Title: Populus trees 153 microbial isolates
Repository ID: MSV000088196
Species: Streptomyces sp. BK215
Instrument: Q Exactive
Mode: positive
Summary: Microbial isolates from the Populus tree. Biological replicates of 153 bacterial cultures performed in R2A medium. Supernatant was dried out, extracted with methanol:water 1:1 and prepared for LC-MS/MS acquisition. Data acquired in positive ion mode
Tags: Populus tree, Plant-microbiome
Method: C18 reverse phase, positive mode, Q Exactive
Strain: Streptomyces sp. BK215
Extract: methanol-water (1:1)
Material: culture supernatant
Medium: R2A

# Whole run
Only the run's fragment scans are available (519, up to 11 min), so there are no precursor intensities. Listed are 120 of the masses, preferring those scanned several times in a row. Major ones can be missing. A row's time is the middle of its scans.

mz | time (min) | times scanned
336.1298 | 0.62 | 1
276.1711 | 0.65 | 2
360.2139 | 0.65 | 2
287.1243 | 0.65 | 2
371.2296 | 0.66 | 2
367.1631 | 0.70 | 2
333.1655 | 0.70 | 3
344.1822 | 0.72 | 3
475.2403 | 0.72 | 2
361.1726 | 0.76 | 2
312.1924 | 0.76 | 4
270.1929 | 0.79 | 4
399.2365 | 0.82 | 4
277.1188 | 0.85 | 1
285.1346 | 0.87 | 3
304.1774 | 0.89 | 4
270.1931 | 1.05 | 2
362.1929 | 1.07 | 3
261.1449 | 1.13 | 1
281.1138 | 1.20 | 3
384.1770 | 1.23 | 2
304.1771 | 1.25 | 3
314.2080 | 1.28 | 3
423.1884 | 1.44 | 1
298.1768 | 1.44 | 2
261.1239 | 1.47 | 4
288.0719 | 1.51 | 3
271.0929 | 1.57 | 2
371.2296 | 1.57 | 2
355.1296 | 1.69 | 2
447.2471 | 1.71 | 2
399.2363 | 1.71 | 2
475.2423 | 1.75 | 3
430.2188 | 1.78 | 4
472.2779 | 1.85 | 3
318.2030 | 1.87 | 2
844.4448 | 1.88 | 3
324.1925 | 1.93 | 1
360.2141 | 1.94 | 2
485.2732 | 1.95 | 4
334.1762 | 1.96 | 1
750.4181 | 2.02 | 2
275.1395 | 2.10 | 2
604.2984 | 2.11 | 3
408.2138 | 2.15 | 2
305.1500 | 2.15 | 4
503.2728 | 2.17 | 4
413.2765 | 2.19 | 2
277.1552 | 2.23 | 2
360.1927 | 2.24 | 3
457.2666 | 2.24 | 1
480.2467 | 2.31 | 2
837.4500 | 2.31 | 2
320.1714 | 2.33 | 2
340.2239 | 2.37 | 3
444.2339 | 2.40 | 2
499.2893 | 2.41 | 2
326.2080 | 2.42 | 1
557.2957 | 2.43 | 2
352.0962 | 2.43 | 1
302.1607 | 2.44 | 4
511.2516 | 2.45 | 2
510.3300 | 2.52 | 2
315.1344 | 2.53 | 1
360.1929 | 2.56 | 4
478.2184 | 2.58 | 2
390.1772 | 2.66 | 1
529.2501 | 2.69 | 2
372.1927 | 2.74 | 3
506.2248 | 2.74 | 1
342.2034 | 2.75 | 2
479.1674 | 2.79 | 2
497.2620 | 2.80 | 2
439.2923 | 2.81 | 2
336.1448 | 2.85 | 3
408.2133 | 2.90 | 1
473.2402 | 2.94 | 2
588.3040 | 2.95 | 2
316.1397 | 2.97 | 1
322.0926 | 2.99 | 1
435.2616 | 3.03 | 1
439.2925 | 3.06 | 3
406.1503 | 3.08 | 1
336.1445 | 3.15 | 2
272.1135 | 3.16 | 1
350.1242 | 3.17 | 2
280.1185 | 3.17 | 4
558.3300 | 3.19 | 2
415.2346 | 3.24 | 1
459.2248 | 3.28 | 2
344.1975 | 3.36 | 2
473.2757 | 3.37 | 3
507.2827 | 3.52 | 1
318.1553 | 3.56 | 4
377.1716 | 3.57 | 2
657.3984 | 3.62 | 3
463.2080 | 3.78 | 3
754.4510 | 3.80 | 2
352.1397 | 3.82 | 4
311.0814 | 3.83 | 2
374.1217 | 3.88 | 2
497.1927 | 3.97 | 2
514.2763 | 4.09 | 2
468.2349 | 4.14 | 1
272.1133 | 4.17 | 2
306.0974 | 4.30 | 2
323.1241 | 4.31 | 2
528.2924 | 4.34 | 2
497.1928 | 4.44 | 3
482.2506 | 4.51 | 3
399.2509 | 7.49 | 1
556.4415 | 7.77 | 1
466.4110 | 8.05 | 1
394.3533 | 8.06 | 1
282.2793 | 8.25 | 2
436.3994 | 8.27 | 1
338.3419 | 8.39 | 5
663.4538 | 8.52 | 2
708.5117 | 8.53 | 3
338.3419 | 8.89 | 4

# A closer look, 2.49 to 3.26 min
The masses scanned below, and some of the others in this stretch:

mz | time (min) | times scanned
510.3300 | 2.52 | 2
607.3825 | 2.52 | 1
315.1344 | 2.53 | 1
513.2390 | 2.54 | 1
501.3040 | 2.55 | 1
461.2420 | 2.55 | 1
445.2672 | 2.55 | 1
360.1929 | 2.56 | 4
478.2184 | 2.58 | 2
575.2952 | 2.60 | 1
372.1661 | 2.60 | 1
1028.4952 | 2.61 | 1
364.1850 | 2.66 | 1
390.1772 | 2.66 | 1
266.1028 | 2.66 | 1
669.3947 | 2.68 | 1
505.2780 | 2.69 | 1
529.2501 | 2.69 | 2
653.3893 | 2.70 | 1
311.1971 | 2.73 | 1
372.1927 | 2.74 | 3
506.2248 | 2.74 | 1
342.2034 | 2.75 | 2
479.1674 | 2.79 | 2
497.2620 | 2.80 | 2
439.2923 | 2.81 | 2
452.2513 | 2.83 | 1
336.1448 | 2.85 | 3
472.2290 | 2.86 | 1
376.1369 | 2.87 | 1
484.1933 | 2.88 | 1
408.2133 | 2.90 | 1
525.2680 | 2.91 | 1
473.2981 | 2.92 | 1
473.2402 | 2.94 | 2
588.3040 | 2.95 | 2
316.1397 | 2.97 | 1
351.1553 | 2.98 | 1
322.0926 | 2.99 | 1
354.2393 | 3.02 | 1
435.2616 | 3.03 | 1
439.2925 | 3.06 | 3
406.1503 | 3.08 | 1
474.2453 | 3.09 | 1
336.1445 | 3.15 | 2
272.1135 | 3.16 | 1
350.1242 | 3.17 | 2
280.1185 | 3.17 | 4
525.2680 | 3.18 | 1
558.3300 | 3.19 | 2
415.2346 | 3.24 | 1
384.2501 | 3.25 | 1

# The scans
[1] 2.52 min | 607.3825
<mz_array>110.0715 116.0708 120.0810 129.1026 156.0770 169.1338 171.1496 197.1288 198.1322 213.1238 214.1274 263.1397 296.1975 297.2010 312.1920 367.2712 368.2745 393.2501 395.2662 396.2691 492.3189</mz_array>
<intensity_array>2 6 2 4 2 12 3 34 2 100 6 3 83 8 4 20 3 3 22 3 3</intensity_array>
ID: Tentatively CC(C)C(NC(=O)C1CCCN1)C(=O)NC(C(=O)NC(C(=O)N1CCCC1C(=O)N1CCCC1C(=O)O)C(C)C)C(C)C or a related isomer (C30H50N6O7, [M+H]+). Class: Polypeptides.
Assigned peaks:
- 395.2662: C20H35N4O4+
- 367.2712: C19H35N4O3+
- 312.1920: C15H26N3O4+
- 296.1975: C15H26N3O3+
- 213.1238: C10H17N2O3+
- 197.1288: C10H17N2O2+
- 169.1338: C9H17N2O+
- 116.0708: C5H10NO2+

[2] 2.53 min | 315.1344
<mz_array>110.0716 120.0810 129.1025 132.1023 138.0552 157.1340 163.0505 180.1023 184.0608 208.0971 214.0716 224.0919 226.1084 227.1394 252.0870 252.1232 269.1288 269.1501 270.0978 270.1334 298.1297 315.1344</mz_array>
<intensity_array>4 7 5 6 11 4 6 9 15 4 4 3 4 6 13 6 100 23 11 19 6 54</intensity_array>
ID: Ion C17H19N2O4+, likely [M+H]+ of C17H18N2O4; structure open. This scan alone may not settle the call.
Assigned peaks:
- 315.1344: C17H19N2O4+ precursor
- 269.1288: C16H17N2O2+ (CH2O2 lost)
- 184.0608: C8H10NO4+ (C9H9N lost)
- 180.1023: C10H14NO2+ (C7H5NO2 lost)
- 163.0505: C8H7N2O2+ (C9H12O2 lost)
- 138.0552: C7H8NO2+ (C10H11NO2 lost)

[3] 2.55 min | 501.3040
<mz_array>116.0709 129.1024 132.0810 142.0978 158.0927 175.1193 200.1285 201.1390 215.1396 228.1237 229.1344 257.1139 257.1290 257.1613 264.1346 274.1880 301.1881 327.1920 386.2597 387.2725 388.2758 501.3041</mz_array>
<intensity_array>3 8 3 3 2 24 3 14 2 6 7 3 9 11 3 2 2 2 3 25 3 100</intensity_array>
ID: Ion C22H41N6O7+, likely [M+H]+ of C22H40N6O7; structure open. This scan alone may not settle the call.
Assigned peaks:
- 501.3041: C22H41N6O7+ precursor
- 387.2725: C17H35N6O4+ (C5H6O3 lost)
- 386.2597: C14H36N5O7+ (C8H5N lost)
- 327.1920: C16H27N2O5+ (C6H14N4O2 lost)
- 301.1881: C13H25N4O4+
- 274.1880: C11H24N5O3+
- 264.1346: C13H18N3O3+
- 257.1613: C11H21N4O3+
- 257.1290: C15H17N2O2+
- 229.1344: C14H17N2O+
- 215.1396: C10H19N2O3+
- 201.1390: C13H17N2+
- 200.1285: C10H18NO3+
- 175.1193: C6H15N4O2+
- 158.0927: C6H12N3O2+
- 142.0978: C6H12N3O+
- 132.0810: C9H10N+
- 116.0709: C5H10NO2+

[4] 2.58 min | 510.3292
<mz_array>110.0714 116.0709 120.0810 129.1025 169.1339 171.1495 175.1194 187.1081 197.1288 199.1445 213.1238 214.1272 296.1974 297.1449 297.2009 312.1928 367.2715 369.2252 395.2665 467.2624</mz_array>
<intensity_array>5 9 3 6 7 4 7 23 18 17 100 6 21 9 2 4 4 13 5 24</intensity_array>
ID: Tentatively CC(C)C(N)C(=O)NC(C(=O)NC(C(=O)N1CCCC1C(=O)N1CCCC1C(=O)O)C(C)C)C(C)C or a related isomer (C25H43N5O6, [M+H]+). Class: Polypeptides.
Assigned peaks:
- 395.2665: C20H35N4O4+ (C5H9NO2 lost)
- 369.2252: C18H31N3O5+•
- 367.2715: C19H35N4O3+ (C6H9NO3 lost)
- 297.1449: C14H21N2O5+
- 296.1974: C15H26N3O3+
- 213.1238: C10H17N2O3+
- 199.1445: C10H19N2O2+
- 197.1288: C10H17N2O2+
- 187.1081: C8H15N2O3+
- 175.1194: C6H15N4O2+
- 171.1495: C9H19N2O+
- 169.1339: C9H17N2O+
- 116.0709: C5H10NO2+
- 110.0714: C5H8N3+
Structure candidates for C25H43N5O6 [M+H]+, most likely first:
- 0.27 CC(C)C(N)C(=O)NC(C(=O)NC(C(=O)N1CCCC1C(=O)N1CCCC1C(=O)O)C(C)C)C(C)C
- 0.73 none of these

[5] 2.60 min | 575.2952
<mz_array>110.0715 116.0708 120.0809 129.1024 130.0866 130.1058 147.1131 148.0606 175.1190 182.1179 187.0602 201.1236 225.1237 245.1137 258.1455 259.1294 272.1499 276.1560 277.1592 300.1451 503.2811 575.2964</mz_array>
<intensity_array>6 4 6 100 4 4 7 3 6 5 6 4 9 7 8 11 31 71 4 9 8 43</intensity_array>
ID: Fragments with one fitting formula: 147.1131 C6H15N2O2+, 110.0715 C5H8N3+. Ranked ion formulas (unconfirmed): C24H44N6O8P+ 0.09. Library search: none.

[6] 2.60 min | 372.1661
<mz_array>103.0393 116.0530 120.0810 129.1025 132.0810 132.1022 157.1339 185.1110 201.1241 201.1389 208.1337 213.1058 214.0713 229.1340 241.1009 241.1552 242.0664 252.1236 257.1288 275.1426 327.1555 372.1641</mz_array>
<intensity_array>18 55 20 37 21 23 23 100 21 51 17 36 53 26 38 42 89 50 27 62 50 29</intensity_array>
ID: The ion is C17H26NO8+. This scan alone may not settle the call. Much of the strong signal is not assigned to this ion.

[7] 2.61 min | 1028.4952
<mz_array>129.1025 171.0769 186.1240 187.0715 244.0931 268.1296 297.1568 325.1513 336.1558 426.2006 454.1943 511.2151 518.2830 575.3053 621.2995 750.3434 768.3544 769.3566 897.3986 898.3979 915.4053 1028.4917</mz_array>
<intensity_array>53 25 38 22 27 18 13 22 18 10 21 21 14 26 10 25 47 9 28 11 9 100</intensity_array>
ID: Fragments with one fitting formula: 171.0769 C7H11N2O3+. Formula: undetermined. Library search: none.

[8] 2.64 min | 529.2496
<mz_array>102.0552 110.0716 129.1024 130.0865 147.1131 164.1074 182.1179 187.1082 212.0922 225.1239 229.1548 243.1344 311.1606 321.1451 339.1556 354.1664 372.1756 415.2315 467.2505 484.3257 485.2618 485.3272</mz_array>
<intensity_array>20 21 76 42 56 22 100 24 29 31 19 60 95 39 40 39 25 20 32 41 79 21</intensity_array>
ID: Fragments with one fitting formula: 164.1074 C10H14NO+, 147.1131 C6H15N2O2+, 130.0865 C6H12NO2+, 110.0716 C5H8N3+, 102.0552 C4H8NO2+. Possible markers: 110.0716 (histidine immonium). Formula: undetermined. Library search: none.

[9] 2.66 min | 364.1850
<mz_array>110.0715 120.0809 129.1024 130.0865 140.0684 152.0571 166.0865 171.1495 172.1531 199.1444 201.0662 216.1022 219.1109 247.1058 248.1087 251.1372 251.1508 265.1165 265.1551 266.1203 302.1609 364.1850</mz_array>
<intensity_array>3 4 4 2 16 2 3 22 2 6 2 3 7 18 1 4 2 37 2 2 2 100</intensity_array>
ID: Ion C16H27N3NaO5+, likely [M+Na]+ of C16H27N3O5; structure open.
Assigned peaks:
- 364.1850: C16H27N3NaO5+ precursor
- 265.1551: C14H21N2O3+ (C2H6NNaO2 lost)
- 265.1165: C11H18N2NaO4+ (C5H9NO lost)
- 251.1372: C11H20N2NaO3+ (C5H7NO2 lost)
- 247.1058: C11H16N2NaO3+ (C5H11NO2 lost)
- 219.1109: C10H16N2NaO2+ (C6H11NO3 lost)
- 216.1022: C13H14NO2+
- 199.1444: C10H19N2O2+ (C6H8NNaO3 lost)
- 171.1495: C9H19N2O+ (C7H8NNaO4 lost)
- 166.0865: C9H12NO2+ (C7H15N2NaO3 lost)
- 140.0684: C5H11NNaO2+
- 130.0865: C6H12NO2+
- 110.0715: C5H8N3+

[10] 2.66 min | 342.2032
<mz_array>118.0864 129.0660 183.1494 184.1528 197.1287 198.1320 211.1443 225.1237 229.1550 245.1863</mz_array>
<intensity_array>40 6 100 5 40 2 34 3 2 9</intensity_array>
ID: Tentative composition C16H28N3O5+. Another ion of the same compound would help confirm this.
Assigned peaks:
- 245.1863: C12H25N2O3+ (C4H3NO2 lost)
- 211.1443: C11H19N2O2+ (C5H9NO3 lost)
- 197.1287: C10H17N2O2+ (C6H11NO3 lost)
- 183.1494: C10H19N2O+ (C6H9NO4 lost)
- 129.0660: C5H9N2O2+
- 118.0864: C5H12NO2+

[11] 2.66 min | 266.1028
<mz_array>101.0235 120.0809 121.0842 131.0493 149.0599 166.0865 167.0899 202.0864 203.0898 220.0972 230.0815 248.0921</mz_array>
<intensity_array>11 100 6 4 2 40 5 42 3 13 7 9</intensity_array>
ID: Likely N-succinyl-phenylalanine, O=C(O)CCC(=O)NC(Cc1ccccc1)C(=O)O (C13H15NO5, [M+H]+). Class: Carboxylic acids and derivatives.
Assigned peaks:
- 248.0921: C13H14NO4+ (H2O lost)
- 230.0815: C13H12NO3+ (2 H2O lost)
- 220.0972: C12H14NO3+ (CH2O2 lost)
- 202.0864: C12H12NO2+ (CH2O2 + H2O lost)
- 166.0865: C9H12NO2+ (piece *NC(Cc1ccccc1)C(=O)O)
- 101.0235: C4H5O3+ (piece *C(=O)CCC(=O)O)
Structure candidates for C13H15NO5 [M+H]+, most likely first:
- 0.74 N-succinyl-phenylalanine, O=C(O)CCC(=O)NC(Cc1ccccc1)C(=O)O
- 0.26 none of these

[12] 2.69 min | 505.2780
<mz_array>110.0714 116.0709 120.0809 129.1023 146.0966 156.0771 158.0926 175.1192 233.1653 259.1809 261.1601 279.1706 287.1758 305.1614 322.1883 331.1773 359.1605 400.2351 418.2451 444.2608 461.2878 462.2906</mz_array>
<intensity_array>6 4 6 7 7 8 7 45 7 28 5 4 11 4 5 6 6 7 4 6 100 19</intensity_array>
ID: Ion C24H37N6O6+, likely [M+H]+ of C24H36N6O6; structure open.
Assigned peaks:
- 461.2878: C23H37N6O4+ (CO2 lost)
- 444.2608: C23H34N5O4+ (CH3NO2 lost)
- 418.2451: C21H32N5O4+ (C3H5NO2 lost)
- 400.2351: C21H30N5O3+ (C3H7NO3 lost)
- 359.1605: C19H23N2O5+ (C5H14N4O lost)
- 331.1773: C17H23N4O3+ (C7H14N2O3 lost)
- 322.1883: C15H24N5O3+ (C9H13NO3 lost)
- 287.1758: C17H23N2O2+
- 261.1601: C15H21N2O2+
- 259.1809: C16H23N2O+
- 233.1653: C14H21N2O+
- 175.1192: C6H15N4O2+
- 158.0926: C6H12N3O2+
- 156.0771: C6H10N3O2+
- 146.0966: C10H12N+
- 110.0714: C5H8N3+

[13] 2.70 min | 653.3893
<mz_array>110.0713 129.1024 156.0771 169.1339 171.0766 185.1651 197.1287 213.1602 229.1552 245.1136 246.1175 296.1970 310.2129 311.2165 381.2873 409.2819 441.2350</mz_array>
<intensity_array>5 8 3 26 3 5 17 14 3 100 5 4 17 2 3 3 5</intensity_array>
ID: Tentatively CC(C)CC(NC(=O)C(N)C(C)C)C(=O)N1CCCC1C(=O)NC(C(=O)N1CCCC1C(=O)NC(CCC(=O)O)C(=O)O)C(C)C or a related isomer (C31H52N6O9, [M+H]+).
Assigned peaks:
- 441.2350: C20H33N4O7+
- 310.2129: C16H28N3O3+
- 296.1970: C15H26N3O3+
- 245.1136: C10H17N2O5+
- 213.1602: C11H21N2O2+
- 197.1287: C10H17N2O2+
- 185.1651: C10H21N2O+
- 169.1339: C9H17N2O+
- 110.0713: C5H8N3+

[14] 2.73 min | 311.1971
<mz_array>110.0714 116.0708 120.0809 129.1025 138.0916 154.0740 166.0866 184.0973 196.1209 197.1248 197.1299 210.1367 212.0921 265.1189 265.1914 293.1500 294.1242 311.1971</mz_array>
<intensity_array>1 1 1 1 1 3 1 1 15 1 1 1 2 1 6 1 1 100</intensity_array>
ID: Ion C16H27N2O4+, likely [M+H]+ of C16H26N2O4; structure open.
Assigned peaks:
- 311.1971: C16H27N2O4+ precursor
- 265.1914: C15H25N2O2+ (CH2O2 lost)
- 212.0921: C10H14NO4+ (C6H13N lost)
- 196.1209: C10H16N2O2+•
- 184.0973: C9H14NO3+ (C7H13NO lost)
- 166.0866: C9H12NO2+ (C7H15NO2 lost)
- 154.0740: C7H10N2O2+•
- 138.0916: C8H12NO+ (C8H15NO3 lost)

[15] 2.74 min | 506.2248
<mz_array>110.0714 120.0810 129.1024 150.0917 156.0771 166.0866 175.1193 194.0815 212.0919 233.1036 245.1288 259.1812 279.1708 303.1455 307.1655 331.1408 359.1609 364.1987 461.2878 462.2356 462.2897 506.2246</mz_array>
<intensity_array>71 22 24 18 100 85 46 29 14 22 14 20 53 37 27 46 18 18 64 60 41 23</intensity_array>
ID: Ion C23H32N5O8+, likely [M+H]+ of C23H31N5O8; structure open. This scan alone may not settle the call.
Assigned peaks:
- 506.2246: C23H32N5O8+ precursor
- 462.2356: C22H32N5O6+ (CO2 lost)
- 364.1987: C17H26N5O4+ (C6H6O4 lost)
- 359.1609: C19H23N2O5+ (C4H9N3O3 lost)
- 331.1408: C16H19N4O4+ (C7H13NO4 lost)
- 307.1655: C16H23N2O4+ (C7H9N3O4 lost)
- 303.1455: C15H19N4O3+
- 279.1708: C15H23N2O3+
- 259.1812: C16H23N2O+
- 245.1288: C14H17N2O2+
- 233.1036: C11H13N4O2+
- 212.0919: C10H14NO4+
- 194.0815: C10H12NO3+
- 175.1193: C6H15N4O2+
- 166.0866: C9H12NO2+
- 156.0771: C6H10N3O2+
- 150.0917: C9H12NO+
- 110.0714: C5H8N3+
Structure candidates for C23H31N5O8 [M+H]+, most likely first:
- 0.12 CC(=O)NC(CO)C(=O)NC(CC(N)=O)C(=O)N1CCCC1C(=O)NC(Cc1ccccc1)C(=O)O (in silico)
- 0.88 none of these

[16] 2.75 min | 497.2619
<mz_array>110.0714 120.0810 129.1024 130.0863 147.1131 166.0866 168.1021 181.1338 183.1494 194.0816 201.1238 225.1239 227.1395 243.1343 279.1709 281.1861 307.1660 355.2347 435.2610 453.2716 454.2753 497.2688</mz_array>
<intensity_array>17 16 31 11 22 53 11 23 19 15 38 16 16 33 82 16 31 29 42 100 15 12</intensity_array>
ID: Neutral losses: CO2 to 453.2716. Fragments with one fitting formula: 166.0866 C9H12NO2+, 147.1131 C6H15N2O2+, 130.0863 C6H12NO2+, 110.0714 C5H8N3+. Possible markers: 110.0714 (histidine immonium). Formula: undetermined. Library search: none.

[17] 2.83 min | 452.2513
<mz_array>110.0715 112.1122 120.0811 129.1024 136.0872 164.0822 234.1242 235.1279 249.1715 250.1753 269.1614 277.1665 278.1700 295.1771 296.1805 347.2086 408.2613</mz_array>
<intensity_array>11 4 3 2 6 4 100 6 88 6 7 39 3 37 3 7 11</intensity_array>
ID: Tentative composition C21H34N5O6+.
Assigned peaks:
- 408.2613: C20H34N5O4+ (CO2 lost)
- 347.2086: C18H27N4O3+ (C3H7NO3 lost)
- 295.1771: C14H23N4O3+ (C7H11NO3 lost)
- 277.1665: C14H21N4O2+ (C7H13NO4 lost)
- 269.1614: C12H21N4O3+ (C9H13NO3 lost)
- 249.1715: C13H21N4O+
- 234.1242: C12H16N3O2+
- 164.0822: C8H10N3O+
- 136.0872: C7H10N3+
- 110.0715: C5H8N3+

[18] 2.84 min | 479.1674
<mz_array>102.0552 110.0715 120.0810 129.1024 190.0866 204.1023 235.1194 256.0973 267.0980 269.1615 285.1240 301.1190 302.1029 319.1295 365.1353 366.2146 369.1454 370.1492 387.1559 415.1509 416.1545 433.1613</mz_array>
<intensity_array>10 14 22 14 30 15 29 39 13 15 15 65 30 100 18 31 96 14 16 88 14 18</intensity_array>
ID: Ion C22H27N2O10+, likely [M+H]+ of C22H26N2O10; structure open. This scan alone may not settle the call.
Assigned peaks:
- 433.1613: C21H25N2O8+ (CH2O2 lost)
- 415.1509: C21H23N2O7+ (CH2O2 + H2O lost)
- 387.1559: C20H23N2O6+ (C2H4O4 lost)
- 369.1454: C20H21N2O5+ (C2H6O5 lost)
- 365.1353: C17H21N2O7+ (C5H6O3 lost)
- 319.1295: C16H19N2O5+ (C6H8O5 lost)
- 302.1029: C16H16NO5+ (C6H11NO5 lost)
- 301.1190: C16H17N2O4+ (C6H10O6 lost)
- 285.1240: C16H17N2O3+ (C6H10O7 lost)
- 269.1615: C14H23NO4+•
- 267.0980: C12H15N2O5+
- 256.0973: C15H14NO3+
- 204.1023: C12H14NO2+
- 190.0866: C11H12NO2+
- 102.0552: C4H8NO2+

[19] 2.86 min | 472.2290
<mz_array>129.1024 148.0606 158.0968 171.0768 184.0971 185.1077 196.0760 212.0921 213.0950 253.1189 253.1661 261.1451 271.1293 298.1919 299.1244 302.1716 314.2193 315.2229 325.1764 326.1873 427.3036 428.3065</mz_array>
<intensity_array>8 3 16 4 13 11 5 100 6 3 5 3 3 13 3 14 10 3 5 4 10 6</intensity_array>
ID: Ion C21H34N3O9+, likely [M+H]+ of C21H33N3O9; structure open.
Assigned peaks:
- 325.1764: C16H25N2O5+ (C5H9NO4 lost)
- 302.1716: C13H24N3O5+ (C8H10O4 lost)
- 298.1919: C18H24N3O+
- 212.0921: C10H14NO4+
- 196.0760: C13H10NO+
- 185.1077: C12H13N2+
- 184.0971: C9H14NO3+
- 158.0968: C11H12N+

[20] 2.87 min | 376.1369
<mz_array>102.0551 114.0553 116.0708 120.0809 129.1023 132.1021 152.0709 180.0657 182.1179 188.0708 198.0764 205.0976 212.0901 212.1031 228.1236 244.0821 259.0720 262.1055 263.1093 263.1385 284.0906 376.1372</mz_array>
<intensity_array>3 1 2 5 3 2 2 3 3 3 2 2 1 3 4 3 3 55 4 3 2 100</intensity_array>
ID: Tentative composition C17H23NNaO7+.
Assigned peaks:
- 376.1372: C17H23NNaO7+ precursor
- 262.1055: C12H17NNaO4+ (C5H6O3 lost)
- 244.0821: C10H14NO6+ (C7H9NaO lost)
- 228.1236: C11H18NO4+ (C6H5NaO3 lost)
- 188.0708: C11H10NO2+ (C6H13NaO5 lost)
- 182.1179: C10H16NO2+ (C7H7NaO5 lost)
- 180.0657: C9H10NO3+ (C8H13NaO4 lost)
- 116.0708: C5H10NO2+
- 102.0551: C4H8NO2+

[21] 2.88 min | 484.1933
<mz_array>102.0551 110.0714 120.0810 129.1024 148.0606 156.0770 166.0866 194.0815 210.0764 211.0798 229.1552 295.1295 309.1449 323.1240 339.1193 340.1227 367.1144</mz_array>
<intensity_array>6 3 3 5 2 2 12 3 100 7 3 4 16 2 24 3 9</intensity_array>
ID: Fragments with one fitting formula: 166.0866 C9H12NO2+, 102.0551 C4H8NO2+. Ranked ion formulas (unconfirmed): C21H30N3O10+ 0.14. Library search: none.

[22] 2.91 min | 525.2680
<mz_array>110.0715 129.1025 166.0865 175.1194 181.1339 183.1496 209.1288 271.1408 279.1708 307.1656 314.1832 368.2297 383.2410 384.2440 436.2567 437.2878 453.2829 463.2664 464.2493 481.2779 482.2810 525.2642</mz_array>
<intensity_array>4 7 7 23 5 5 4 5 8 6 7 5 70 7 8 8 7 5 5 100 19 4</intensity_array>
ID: Neutral losses: CO2 to 481.2779. Formula: undetermined. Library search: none.

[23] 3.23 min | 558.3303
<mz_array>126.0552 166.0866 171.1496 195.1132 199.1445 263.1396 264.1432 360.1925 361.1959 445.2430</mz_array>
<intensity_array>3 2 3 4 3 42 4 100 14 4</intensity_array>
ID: Likely CC(C)C(N)C(=O)NC(C(=O)N1CCCC1C(=O)N1CCCC1C(=O)NC(Cc1ccccc1)C(=O)O)C(C)C or a close isomer (C29H43N5O6, [M+H]+). Class: Polypeptides.
Assigned peaks:
- 360.1925: C19H26N3O4+ (C10H18N2O2 lost)
- 263.1396: C14H19N2O3+
- 195.1132: C10H15N2O2+

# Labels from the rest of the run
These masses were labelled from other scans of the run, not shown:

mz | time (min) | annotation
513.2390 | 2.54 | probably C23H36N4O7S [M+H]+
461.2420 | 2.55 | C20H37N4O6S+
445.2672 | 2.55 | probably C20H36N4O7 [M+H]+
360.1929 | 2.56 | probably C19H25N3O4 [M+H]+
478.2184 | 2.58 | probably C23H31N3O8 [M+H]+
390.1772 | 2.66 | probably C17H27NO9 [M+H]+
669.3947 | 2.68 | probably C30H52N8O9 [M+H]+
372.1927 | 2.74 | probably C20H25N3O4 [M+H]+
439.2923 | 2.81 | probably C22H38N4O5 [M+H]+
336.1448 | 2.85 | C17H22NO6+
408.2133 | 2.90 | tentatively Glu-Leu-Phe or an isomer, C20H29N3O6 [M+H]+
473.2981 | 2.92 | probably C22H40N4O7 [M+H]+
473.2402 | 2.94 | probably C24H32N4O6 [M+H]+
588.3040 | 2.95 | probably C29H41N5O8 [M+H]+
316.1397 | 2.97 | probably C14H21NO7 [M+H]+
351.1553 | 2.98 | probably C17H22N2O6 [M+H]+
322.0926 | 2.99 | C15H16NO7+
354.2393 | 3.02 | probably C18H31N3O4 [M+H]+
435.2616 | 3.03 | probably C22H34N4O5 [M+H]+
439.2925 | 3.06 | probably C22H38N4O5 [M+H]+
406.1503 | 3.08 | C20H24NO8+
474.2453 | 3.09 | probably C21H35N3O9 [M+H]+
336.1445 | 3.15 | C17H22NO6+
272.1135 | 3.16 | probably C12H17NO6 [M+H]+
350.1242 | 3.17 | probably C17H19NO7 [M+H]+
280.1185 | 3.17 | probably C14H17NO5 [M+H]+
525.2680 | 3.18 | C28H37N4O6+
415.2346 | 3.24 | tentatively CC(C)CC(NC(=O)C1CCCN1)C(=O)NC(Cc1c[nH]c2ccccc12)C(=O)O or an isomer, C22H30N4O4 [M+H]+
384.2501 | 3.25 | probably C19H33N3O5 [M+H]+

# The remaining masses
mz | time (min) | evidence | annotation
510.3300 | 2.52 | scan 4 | tentatively CC(C)C(N)C(=O)NC(C(=O)NC(C(=O)N1CCCC1C(=O)N1CCCC1C(=O)O)C(C)C)C(C)C or an isomer, C25H43N5O6 [M+H]+
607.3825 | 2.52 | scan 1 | tentatively CC(C)C(NC(=O)C1CCCN1)C(=O)NC(C(=O)NC(C(=O)N1CCCC1C(=O)N1CCCC1C(=O)O)C(C)C)C(C)C or an isomer, C30H50N6O7 [M+H]+
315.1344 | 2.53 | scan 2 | probably C17H18N2O4 [M+H]+
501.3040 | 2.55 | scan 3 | probably C22H40N6O7 [M+H]+
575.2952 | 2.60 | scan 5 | unassigned
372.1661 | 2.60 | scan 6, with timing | probably [M+H-H2O]+ of the molecule that gives 390.1772 (C17H27NO9)
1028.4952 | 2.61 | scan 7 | unassigned
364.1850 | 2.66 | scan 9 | probably C16H27N3O5 [M+Na]+
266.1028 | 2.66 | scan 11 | likely N-succinyl-phenylalanine, C13H15NO5 [M+H]+
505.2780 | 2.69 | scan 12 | probably C24H36N6O6 [M+H]+
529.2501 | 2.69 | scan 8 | unassigned
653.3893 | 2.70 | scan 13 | tentatively CC(C)CC(NC(=O)C(N)C(C)C)C(=O)N1CCCC1C(=O)NC(C(=O)N1CCCC1C(=O)NC(CCC(=O)O)C(=O)O)C(C)C or an isomer, C31H52N6O9 [M+H]+
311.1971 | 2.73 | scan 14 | probably C16H26N2O4 [M+H]+
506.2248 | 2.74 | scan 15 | probably C23H31N5O8 [M+H]+
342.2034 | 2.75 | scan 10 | tentatively C16H28N3O5+
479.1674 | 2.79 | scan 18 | probably C22H26N2O10 [M+H]+
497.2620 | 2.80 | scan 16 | unassigned
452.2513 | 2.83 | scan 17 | tentatively C21H34N5O6+
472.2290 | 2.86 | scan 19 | probably C21H33N3O9 [M+H]+
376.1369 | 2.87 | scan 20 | tentatively C17H23NNaO7+
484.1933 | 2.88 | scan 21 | unassigned
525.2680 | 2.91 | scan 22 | unassigned
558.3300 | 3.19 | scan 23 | likely CC(C)C(N)C(=O)NC(C(=O)N1CCCC1C(=O)N1CCCC1C(=O)NC(Cc1ccccc1)C(=O)O)C(C)C or an isomer, C29H43N5O6 [M+H]+

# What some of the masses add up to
- At 2.66 min, 2 masses probably come from one molecule, C17H27NO9: 390.1772 [M+H]+ and 372.1661 [M+H-H2O]+.